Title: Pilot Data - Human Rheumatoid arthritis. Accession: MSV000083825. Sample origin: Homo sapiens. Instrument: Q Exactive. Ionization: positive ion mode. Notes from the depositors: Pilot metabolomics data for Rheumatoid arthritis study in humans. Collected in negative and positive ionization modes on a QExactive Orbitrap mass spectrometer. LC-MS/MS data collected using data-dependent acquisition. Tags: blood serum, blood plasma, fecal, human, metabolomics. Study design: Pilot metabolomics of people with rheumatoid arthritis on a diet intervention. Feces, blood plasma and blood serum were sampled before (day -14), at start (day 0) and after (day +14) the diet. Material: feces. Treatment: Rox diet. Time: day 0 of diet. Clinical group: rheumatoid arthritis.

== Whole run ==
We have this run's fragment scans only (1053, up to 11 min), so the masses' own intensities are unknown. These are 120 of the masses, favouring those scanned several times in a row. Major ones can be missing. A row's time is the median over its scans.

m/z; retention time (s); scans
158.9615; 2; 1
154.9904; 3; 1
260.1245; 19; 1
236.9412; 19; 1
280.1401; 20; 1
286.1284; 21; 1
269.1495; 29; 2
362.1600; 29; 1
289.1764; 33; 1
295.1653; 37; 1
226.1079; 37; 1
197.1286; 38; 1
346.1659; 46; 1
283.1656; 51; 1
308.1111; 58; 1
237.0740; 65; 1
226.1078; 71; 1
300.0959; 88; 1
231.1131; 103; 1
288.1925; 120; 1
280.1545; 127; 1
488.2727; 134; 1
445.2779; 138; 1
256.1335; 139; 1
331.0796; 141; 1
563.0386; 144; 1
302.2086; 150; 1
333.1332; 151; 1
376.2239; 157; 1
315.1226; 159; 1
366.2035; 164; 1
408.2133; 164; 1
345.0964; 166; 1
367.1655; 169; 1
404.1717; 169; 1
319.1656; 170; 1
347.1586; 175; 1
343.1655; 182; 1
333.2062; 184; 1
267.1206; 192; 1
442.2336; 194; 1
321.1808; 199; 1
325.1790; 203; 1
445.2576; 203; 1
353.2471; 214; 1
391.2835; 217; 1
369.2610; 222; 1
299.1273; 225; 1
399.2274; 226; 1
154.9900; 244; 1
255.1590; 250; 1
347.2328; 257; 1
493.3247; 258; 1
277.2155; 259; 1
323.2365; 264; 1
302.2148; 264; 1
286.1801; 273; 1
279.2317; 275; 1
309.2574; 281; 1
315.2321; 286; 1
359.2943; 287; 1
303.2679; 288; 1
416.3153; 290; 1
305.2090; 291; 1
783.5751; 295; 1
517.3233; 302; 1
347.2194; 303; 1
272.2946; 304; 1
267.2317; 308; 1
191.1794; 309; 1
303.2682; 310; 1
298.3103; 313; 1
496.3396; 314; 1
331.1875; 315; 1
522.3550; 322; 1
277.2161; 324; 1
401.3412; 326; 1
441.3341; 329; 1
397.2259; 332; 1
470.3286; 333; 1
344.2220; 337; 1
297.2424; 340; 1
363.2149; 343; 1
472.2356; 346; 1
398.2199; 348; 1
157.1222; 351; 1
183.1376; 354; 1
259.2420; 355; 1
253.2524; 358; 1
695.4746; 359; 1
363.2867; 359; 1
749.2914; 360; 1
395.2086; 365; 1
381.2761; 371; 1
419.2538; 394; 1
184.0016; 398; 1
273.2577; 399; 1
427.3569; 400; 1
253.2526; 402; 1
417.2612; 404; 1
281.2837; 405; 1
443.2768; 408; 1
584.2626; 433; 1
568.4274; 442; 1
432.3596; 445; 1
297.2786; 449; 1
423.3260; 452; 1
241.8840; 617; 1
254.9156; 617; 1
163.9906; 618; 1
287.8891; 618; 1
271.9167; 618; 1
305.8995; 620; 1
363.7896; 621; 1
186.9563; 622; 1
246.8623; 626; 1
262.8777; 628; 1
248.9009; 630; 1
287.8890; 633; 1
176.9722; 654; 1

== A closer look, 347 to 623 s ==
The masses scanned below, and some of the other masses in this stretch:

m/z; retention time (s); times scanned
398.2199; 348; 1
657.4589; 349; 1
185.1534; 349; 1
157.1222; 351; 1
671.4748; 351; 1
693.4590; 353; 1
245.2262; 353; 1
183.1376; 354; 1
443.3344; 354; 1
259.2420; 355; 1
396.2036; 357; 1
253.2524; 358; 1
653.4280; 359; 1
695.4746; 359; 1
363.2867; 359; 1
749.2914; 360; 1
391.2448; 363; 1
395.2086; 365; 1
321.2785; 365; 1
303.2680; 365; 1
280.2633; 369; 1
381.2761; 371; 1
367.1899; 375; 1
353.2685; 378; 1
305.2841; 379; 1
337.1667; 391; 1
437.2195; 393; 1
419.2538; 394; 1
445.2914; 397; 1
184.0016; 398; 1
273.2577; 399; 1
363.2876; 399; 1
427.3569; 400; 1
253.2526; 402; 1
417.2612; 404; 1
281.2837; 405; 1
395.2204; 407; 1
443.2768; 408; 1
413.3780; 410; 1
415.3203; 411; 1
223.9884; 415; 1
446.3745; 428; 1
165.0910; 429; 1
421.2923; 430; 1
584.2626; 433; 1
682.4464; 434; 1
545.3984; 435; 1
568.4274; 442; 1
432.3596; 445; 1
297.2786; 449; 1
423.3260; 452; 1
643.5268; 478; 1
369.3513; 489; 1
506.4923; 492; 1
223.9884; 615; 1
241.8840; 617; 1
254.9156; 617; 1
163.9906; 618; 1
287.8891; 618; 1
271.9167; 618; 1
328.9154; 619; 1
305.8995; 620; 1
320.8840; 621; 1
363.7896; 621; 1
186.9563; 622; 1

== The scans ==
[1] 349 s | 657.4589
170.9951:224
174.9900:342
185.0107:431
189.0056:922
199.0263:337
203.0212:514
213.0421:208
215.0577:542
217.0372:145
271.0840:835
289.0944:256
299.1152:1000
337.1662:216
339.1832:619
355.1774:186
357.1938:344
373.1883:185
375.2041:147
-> Formula candidates: C35H66N2O7P+ 0.26. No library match.

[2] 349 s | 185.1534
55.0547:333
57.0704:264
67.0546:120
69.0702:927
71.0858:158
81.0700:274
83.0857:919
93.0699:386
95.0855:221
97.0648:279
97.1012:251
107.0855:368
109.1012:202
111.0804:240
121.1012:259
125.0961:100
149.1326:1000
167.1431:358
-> [M+H]+ of C11H20O2; probably delta-Undecalactone, CCCCCCC1CCCC(=O)O1 or a near isomer. (p = 0.80).
Fragment ions:
  167.1431 C11H19O+ loss of H2O
  149.1326 C11H17+ loss of 2 H2O
  125.0961 C8H13O+ loss of C3H8O
  121.1012 C9H13+
  111.0804 C7H11O+ loss of C4H10O
  109.1012 C8H13+ loss of C3H8O2
  107.0855 C8H11+
  97.1012 C7H13+ loss of C4H8O2
  97.0648 C6H9O+ loss of C5H12O
  95.0855 C7H11+ loss of C4H10O2
  93.0699 C7H9+
  83.0857 C6H11+ loss of C5H10O2
  81.0700 C6H9+ loss of C5H12O2
  71.0858 C5H11+ loss of C6H10O2
  69.0702 C5H9+ loss of C6H12O2
  67.0546 C5H7+ loss of C6H14O2
  57.0704 C4H9+ loss of C7H12O2
  55.0547 C4H7+ loss of C7H14O2
Possible structures (probability):
  delta-Undecalactone, CCCCCCC1CCCC(=O)O1 as [M+H]+: 0.24
  11-hydroxyundecanoic acid, O=C(O)CCCCCCCCCCO as [M+H-H2O]+: 0.06
  CCCCCCC1(C)CCC(=O)O1 as [M+H]+: 0.04
  none of these: 0.66

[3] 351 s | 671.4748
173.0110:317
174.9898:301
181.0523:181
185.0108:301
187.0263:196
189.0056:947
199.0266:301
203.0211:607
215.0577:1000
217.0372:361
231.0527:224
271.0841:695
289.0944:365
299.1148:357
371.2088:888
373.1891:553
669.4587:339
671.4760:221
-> Formula candidates: C36H68N2O7P+ 0.18. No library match.

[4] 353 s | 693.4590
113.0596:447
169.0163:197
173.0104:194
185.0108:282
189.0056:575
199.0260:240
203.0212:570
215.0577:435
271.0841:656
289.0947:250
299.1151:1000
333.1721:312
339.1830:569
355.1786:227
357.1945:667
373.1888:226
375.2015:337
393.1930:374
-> Low-mass fragments fit 113.0596 C6H9O2+. Formula: undetermined. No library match.

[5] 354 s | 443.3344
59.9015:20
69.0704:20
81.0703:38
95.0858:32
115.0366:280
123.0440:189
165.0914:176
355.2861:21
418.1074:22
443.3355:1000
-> Low-mass fragments fit 165.0914 C10H13O2+, 123.0440 C7H7O2+, 95.0858 C7H11+, 81.0703 C6H9+, 69.0704 C5H9+. Formula candidates: C23H48NaO6+ 0.30. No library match.

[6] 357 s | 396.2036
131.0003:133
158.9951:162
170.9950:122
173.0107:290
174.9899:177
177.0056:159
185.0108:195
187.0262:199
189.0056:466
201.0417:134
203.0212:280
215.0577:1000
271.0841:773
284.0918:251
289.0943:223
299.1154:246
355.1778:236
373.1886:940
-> Reads as metal adduct ion. (p = 0.60)

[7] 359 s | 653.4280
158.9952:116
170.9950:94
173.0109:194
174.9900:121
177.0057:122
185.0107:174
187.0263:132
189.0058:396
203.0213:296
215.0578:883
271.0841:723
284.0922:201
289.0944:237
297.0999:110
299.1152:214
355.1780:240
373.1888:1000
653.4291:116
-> Formula candidates: C35H62N2O7P+ 0.52. The first would be C35H61N2O7P as [M+H]+. Assuming C35H62N2O7P+: fragment formulas: 373.1888 C17H30N2O5P+, 355.1780 C17H28N2O4P+, 299.1152 C13H20N2O4P+, 297.0999 C13H18N2O4P+, 289.0944 C11H18N2O5P+, 284.0922 C16H14NO4+, 271.0841 C11H16N2O4P+, 215.0578 C8H12N2O3P+, 203.0213 C6H8N2O4P+, 189.0058 C5H6N2O4P+, 187.0263 C6H8N2O3P+, 185.0107 C6H6N2O3P+, 177.0057 C4H6N2O4P+, 174.9900 C4H4N2O4P+, 173.0109 C5H6N2O3P+, 170.9950 C5H4N2O3P+, 158.9952 C4H4N2O3P+. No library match.

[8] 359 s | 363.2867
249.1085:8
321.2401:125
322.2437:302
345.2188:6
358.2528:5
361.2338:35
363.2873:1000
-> Ion formula C21H40NaO3+; adduct and structure open. Another ion of the same compound would help confirm this.

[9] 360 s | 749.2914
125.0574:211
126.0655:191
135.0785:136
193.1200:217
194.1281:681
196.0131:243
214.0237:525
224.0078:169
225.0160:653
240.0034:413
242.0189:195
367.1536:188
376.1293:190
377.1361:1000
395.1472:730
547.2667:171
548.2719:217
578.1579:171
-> Formula candidates: C42H46NaO11+ 0.16. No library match.

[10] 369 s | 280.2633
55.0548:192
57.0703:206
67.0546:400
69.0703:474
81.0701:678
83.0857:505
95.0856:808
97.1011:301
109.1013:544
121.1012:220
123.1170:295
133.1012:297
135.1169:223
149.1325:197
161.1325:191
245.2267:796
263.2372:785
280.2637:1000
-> Tentatively the lipid FA 18:2 amide (C18H33NO, [M+H]+). (p = 0.66).
Fragment ions:
  280.2637 C18H34NO+ (precursor)
  263.2372 C18H31O+ loss of NH3
  245.2267 C18H29+ loss of H2O + NH3
  149.1325 C11H17+ loss of C7H17NO
  135.1169 C10H15+ loss of C8H19NO
  133.1012 C10H13+
  123.1170 C9H15+ loss of C9H19NO
  121.1012 C9H13+ loss of C9H21NO
  109.1013 C8H13+ loss of C10H21NO
  97.1011 C7H13+ loss of C11H21NO
  95.0856 C7H11+ loss of C11H23NO
  83.0857 C6H11+ loss of C12H23NO
  81.0701 C6H9+ loss of C12H25NO
  69.0703 C5H9+
  67.0546 C5H7+
  57.0703 C4H9+
  55.0548 C4H7+

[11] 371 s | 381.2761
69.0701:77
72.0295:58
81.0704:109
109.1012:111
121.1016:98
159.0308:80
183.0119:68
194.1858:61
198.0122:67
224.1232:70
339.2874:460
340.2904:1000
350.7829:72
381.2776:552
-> Low-mass fragments fit 121.1016 C9H13+, 109.1012 C8H13+, 81.0704 C6H9+, 69.0701 C5H9+. Formula: undetermined. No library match.

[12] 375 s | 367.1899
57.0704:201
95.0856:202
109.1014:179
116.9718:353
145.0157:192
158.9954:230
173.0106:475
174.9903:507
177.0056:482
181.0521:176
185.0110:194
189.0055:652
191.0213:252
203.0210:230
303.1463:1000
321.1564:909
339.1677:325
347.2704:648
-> Low-mass fragments fit 109.1014 C8H13+, 95.0856 C7H11+, 57.0704 C4H9+. Formula: undetermined. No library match.

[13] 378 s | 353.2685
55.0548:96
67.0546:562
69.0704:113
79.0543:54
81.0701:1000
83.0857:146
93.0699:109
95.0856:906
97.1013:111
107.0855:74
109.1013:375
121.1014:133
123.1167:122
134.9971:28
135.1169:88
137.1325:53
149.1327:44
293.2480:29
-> Likely the lipid MG 18:3 (C21H36O4, [M+H]+). (p = 0.86).
Fragment ions:
  149.1327 C11H17+
  137.1325 C10H17+
  135.1169 C10H15+
  123.1167 C9H15+
  121.1014 C9H13+
  109.1013 C8H13+
  107.0855 C8H11+
  97.1013 C7H13+
  95.0856 C7H11+
  93.0699 C7H9+
  83.0857 C6H11+
  81.0701 C6H9+
  79.0543 C6H7+
  69.0704 C5H9+
  67.0546 C5H7+
  55.0548 C4H7+

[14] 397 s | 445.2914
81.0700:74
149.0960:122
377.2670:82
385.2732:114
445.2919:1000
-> Ion formula probably C25H42NaO5+. (p = 0.59).
Fragment ions:
  445.2919 C25H42NaO5+ (precursor)
  385.2732 C25H37O3+
  377.2670 C21H38NaO4+ loss of C4H4O
  149.0960 C10H13O+
  81.0700 C6H9+

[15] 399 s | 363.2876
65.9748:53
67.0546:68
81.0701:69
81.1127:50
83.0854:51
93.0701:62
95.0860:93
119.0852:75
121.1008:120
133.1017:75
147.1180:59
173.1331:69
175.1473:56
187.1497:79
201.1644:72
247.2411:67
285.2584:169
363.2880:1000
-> Ion formula probably C21H40NaO3+. Another ion of the same compound would help confirm this. (p = 0.75).
Fragment ions:
  363.2880 C21H40NaO3+ (precursor)
  285.2584 C21H33+
  175.1473 C13H19+
  173.1331 C13H17+
  133.1017 C10H13+
  121.1008 C9H13+
  119.0852 C9H11+
  95.0860 C7H11+
  93.0701 C7H9+
  83.0854 C6H11+
  81.0701 C6H9+
  67.0546 C5H7+

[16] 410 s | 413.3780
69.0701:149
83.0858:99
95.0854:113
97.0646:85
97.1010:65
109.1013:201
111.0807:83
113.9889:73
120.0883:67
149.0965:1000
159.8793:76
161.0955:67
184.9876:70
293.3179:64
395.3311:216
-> Ion formula probably C29H49O+. (p = 0.56).
Fragment ions:
  161.0955 C11H13O+
  149.0965 C10H13O+
  111.0807 C7H11O+
  109.1013 C8H13+
  97.1010 C7H13+
  97.0646 C6H9O+
  95.0854 C7H11+
  83.0858 C6H11+
  69.0701 C5H9+
Possible structures for C29H48O [M+H]+ (probability):
  2,5,7,8-tetramethyl-2-(4,8,12-trimethyltridecyl)chromene, Cc1cc(C)c2c(c1C)OC(C)(CCCC(C)CCCC(C)CCCC(C)C)C=C2 (in silico): 0.10
  C=Cc1cc(C)c2c(c1)CCC(C)(CCCC(C)CCCC(C)CCCC(C)C)O2: 0.03
  Cc1c(C)c(C)c2c(c1C)CC=C(CCCC(C)CCCC(C)CCCC(C)C)O2: 0.03
  none of these: 0.84

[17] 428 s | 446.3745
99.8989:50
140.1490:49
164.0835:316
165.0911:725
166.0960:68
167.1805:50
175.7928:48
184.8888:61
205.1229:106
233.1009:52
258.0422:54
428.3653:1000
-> Precursor loses H2O to 428.3653. Formula candidates: C27H48N3O2+ 0.89. The first would be C27H47N3O2 as [M+H]+. Assuming C27H48N3O2+: assigned ions: 428.3653 C27H46N3O+, 205.1229 C13H17O2+, 167.1805 C12H23+, 165.0911 C10H13O2+. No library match.

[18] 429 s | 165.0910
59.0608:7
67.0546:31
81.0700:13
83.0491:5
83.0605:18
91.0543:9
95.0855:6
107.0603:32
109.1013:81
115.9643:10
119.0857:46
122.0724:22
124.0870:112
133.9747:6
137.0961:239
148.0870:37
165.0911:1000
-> [M+H]+ of C10H12O2; best candidate, uncertain: Duroquinone, CC1=C(C)C(=O)C(C)=C(C)C1=O. A better scan would help confirm this. (p = 0.58).
Fragment ions:
  165.0911 C10H13O2+ (precursor)
  137.0961 C9H13O+ loss of CO
  119.0857 C9H11+ loss of CH2O2
  109.1013 C8H13+ loss of C2O2
  81.0700 C6H9+ loss of C4H4O2
  67.0546 C5H7+ loss of C5H6O2
Possible structures for C10H12O2 [M+H]+ (probability):
  Duroquinone, CC1=C(C)C(=O)C(C)=C(C)C1=O: 0.58
  CC1=C2CCC(C)C=C2OC1=O: 0.03
  none of these: 0.39

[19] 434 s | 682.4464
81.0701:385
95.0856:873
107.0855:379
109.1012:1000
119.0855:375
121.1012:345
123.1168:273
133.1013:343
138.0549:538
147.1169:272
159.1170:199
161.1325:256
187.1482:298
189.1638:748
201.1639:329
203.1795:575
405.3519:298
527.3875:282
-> [M+H]+ of C44H59NO5; a weak lead is 7-Epizucchini factor A, CC1(COC(=O)c2ccccc2)CCC2(C)CCC3(C)C4=C(CCC3(C)C2C1)C1(C)CCC(OC(=O)c2ccc(N)cc2)C(C)(C)C1CC4O or something close to it. (p = 0.50).
Fragment ions:
  527.3875 C37H51O2+ loss of C7H9NO3
  405.3519 C30H45+
  203.1795 C15H23+
  201.1639 C15H21+
  189.1638 C14H21+
  187.1482 C14H19+
  161.1325 C12H17+
  159.1170 C12H15+
  147.1169 C11H15+
  138.0549 C7H8NO2+
  133.1013 C10H13+
  123.1168 C9H15+
  121.1012 C9H13+
  119.0855 C9H11+
  109.1012 C8H13+
  107.0855 C8H11+
  95.0856 C7H11+
  81.0701 C6H9+
Possible structures for C44H59NO5 [M+H]+ (probability):
  7-Epizucchini factor A, CC1(COC(=O)c2ccccc2)CCC2(C)CCC3(C)C4=C(CCC3(C)C2C1)C1(C)CCC(OC(=O)c2ccc(N)cc2)C(C)(C)C1CC4O: 0.40
  none of these: 0.60

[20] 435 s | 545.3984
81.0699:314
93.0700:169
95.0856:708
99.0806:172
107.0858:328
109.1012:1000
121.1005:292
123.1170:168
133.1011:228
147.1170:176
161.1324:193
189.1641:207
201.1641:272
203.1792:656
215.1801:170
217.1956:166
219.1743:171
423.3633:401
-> Formula candidates: C37H53O3+ 0.84. Assuming C37H53O3+: fragment formulas: 423.3633 C30H47O+, 219.1743 C15H23O+, 217.1956 C16H25+, 215.1801 C16H23+, 203.1792 C15H23+, 201.1641 C15H21+, 189.1641 C14H21+, 161.1324 C12H17+, 147.1170 C11H15+, 133.1011 C10H13+, 123.1170 C9H15+, 121.1005 C9H13+, 109.1012 C8H13+, 107.0858 C8H11+, 99.0806 C6H11O+, 95.0856 C7H11+, 93.0700 C7H9+, 81.0699 C6H9+. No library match.

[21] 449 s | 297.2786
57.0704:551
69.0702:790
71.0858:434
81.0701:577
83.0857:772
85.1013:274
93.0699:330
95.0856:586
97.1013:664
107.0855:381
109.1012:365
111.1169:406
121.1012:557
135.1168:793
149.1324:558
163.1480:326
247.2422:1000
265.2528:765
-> Tentatively the lipid FA 18:1 methyl ester (C19H36O2, [M+H]+). (p = 0.65).
Fragment ions:
  265.2528 C18H33O+ loss of CH4O
  247.2422 C18H31+
  163.1480 C12H19+
  149.1324 C11H17+
  135.1168 C10H15+
  121.1012 C9H13+
  111.1169 C8H15+ loss of C11H22O2
  109.1012 C8H13+ loss of C11H24O2
  107.0855 C8H11+
  97.1013 C7H13+
  95.0856 C7H11+
  93.0699 C7H9+
  85.1013 C6H13+
  83.0857 C6H11+
  81.0701 C6H9+
  71.0858 C5H11+
  69.0702 C5H9+
  57.0704 C4H9+

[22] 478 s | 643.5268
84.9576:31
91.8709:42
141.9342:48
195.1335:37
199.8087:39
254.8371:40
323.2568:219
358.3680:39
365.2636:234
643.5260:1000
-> Ion formula probably C39H72NaO5+.

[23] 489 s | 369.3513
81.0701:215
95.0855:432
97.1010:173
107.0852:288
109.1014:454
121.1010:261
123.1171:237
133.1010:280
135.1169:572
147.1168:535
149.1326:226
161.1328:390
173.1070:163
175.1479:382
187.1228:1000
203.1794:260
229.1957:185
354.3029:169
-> Ion formula C27H45+; adduct and structure open. (p = 1.00).
Fragment ions:
  229.1957 C17H25+ loss of C10H20
  203.1794 C15H23+ loss of C12H22
  175.1479 C13H19+ loss of C14H26
  161.1328 C12H17+
  149.1326 C11H17+
  147.1168 C11H15+
  135.1169 C10H15+
  133.1010 C10H13+
  123.1171 C9H15+
  121.1010 C9H13+
  109.1014 C8H13+
  107.0852 C8H11+
  97.1010 C7H13+
  95.0855 C7H11+
  81.0701 C6H9+

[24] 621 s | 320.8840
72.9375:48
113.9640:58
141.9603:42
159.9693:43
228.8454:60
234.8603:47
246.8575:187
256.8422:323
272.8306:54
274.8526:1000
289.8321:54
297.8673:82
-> Reads as inorganic or metal-containing ion. (p = 0.80)

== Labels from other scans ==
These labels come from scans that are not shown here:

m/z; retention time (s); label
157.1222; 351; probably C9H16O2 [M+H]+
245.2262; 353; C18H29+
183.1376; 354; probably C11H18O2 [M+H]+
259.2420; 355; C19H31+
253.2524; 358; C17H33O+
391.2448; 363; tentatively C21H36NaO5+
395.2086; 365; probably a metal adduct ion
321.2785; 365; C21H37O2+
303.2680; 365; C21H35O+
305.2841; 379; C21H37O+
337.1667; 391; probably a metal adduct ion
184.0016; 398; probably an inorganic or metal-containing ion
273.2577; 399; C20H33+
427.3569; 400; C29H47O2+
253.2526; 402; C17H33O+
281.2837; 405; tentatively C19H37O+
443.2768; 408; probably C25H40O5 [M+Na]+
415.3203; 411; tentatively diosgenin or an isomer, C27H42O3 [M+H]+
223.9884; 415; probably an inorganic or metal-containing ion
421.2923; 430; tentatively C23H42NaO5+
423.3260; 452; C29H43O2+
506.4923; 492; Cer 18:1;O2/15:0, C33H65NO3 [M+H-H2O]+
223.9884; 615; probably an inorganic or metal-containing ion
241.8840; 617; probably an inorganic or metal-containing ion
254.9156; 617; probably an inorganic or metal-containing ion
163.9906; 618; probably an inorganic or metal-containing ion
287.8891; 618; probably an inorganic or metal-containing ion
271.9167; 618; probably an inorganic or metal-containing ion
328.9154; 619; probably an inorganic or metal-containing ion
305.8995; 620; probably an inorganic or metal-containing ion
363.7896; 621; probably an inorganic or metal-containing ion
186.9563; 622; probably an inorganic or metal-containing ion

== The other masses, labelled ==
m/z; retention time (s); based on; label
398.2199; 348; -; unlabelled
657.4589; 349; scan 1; unlabelled
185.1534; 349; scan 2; likely delta-Undecalactone or an isomer, C11H20O2 [M+H]+
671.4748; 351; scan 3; unlabelled
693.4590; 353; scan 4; unlabelled
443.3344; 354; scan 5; unlabelled
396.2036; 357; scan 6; probably a metal adduct ion
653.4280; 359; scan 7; unlabelled
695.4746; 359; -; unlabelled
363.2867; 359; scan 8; probably C21H40NaO3+
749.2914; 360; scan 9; unlabelled
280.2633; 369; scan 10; tentatively FA 18:2 amide, C18H33NO [M+H]+
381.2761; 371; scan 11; unlabelled
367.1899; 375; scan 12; unlabelled
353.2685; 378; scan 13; likely MG 18:3, C21H36O4 [M+H]+
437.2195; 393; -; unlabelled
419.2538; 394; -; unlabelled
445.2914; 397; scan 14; tentatively C25H42NaO5+
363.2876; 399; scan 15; tentatively C21H40NaO3+
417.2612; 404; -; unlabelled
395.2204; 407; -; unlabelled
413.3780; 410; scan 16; tentatively C29H49O+
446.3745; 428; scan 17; unlabelled
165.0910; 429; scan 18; tentatively Duroquinone, C10H12O2 [M+H]+
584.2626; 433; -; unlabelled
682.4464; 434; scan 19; tentatively 7-Epizucchini factor A or an isomer, C44H59NO5 [M+H]+
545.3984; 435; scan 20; unlabelled
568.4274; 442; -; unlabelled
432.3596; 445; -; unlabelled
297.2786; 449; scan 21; tentatively FA 18:1 methyl ester, C19H36O2 [M+H]+
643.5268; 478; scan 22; tentatively C39H72NaO5+
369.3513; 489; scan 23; C27H45+
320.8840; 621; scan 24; probably an inorganic or metal-containing ion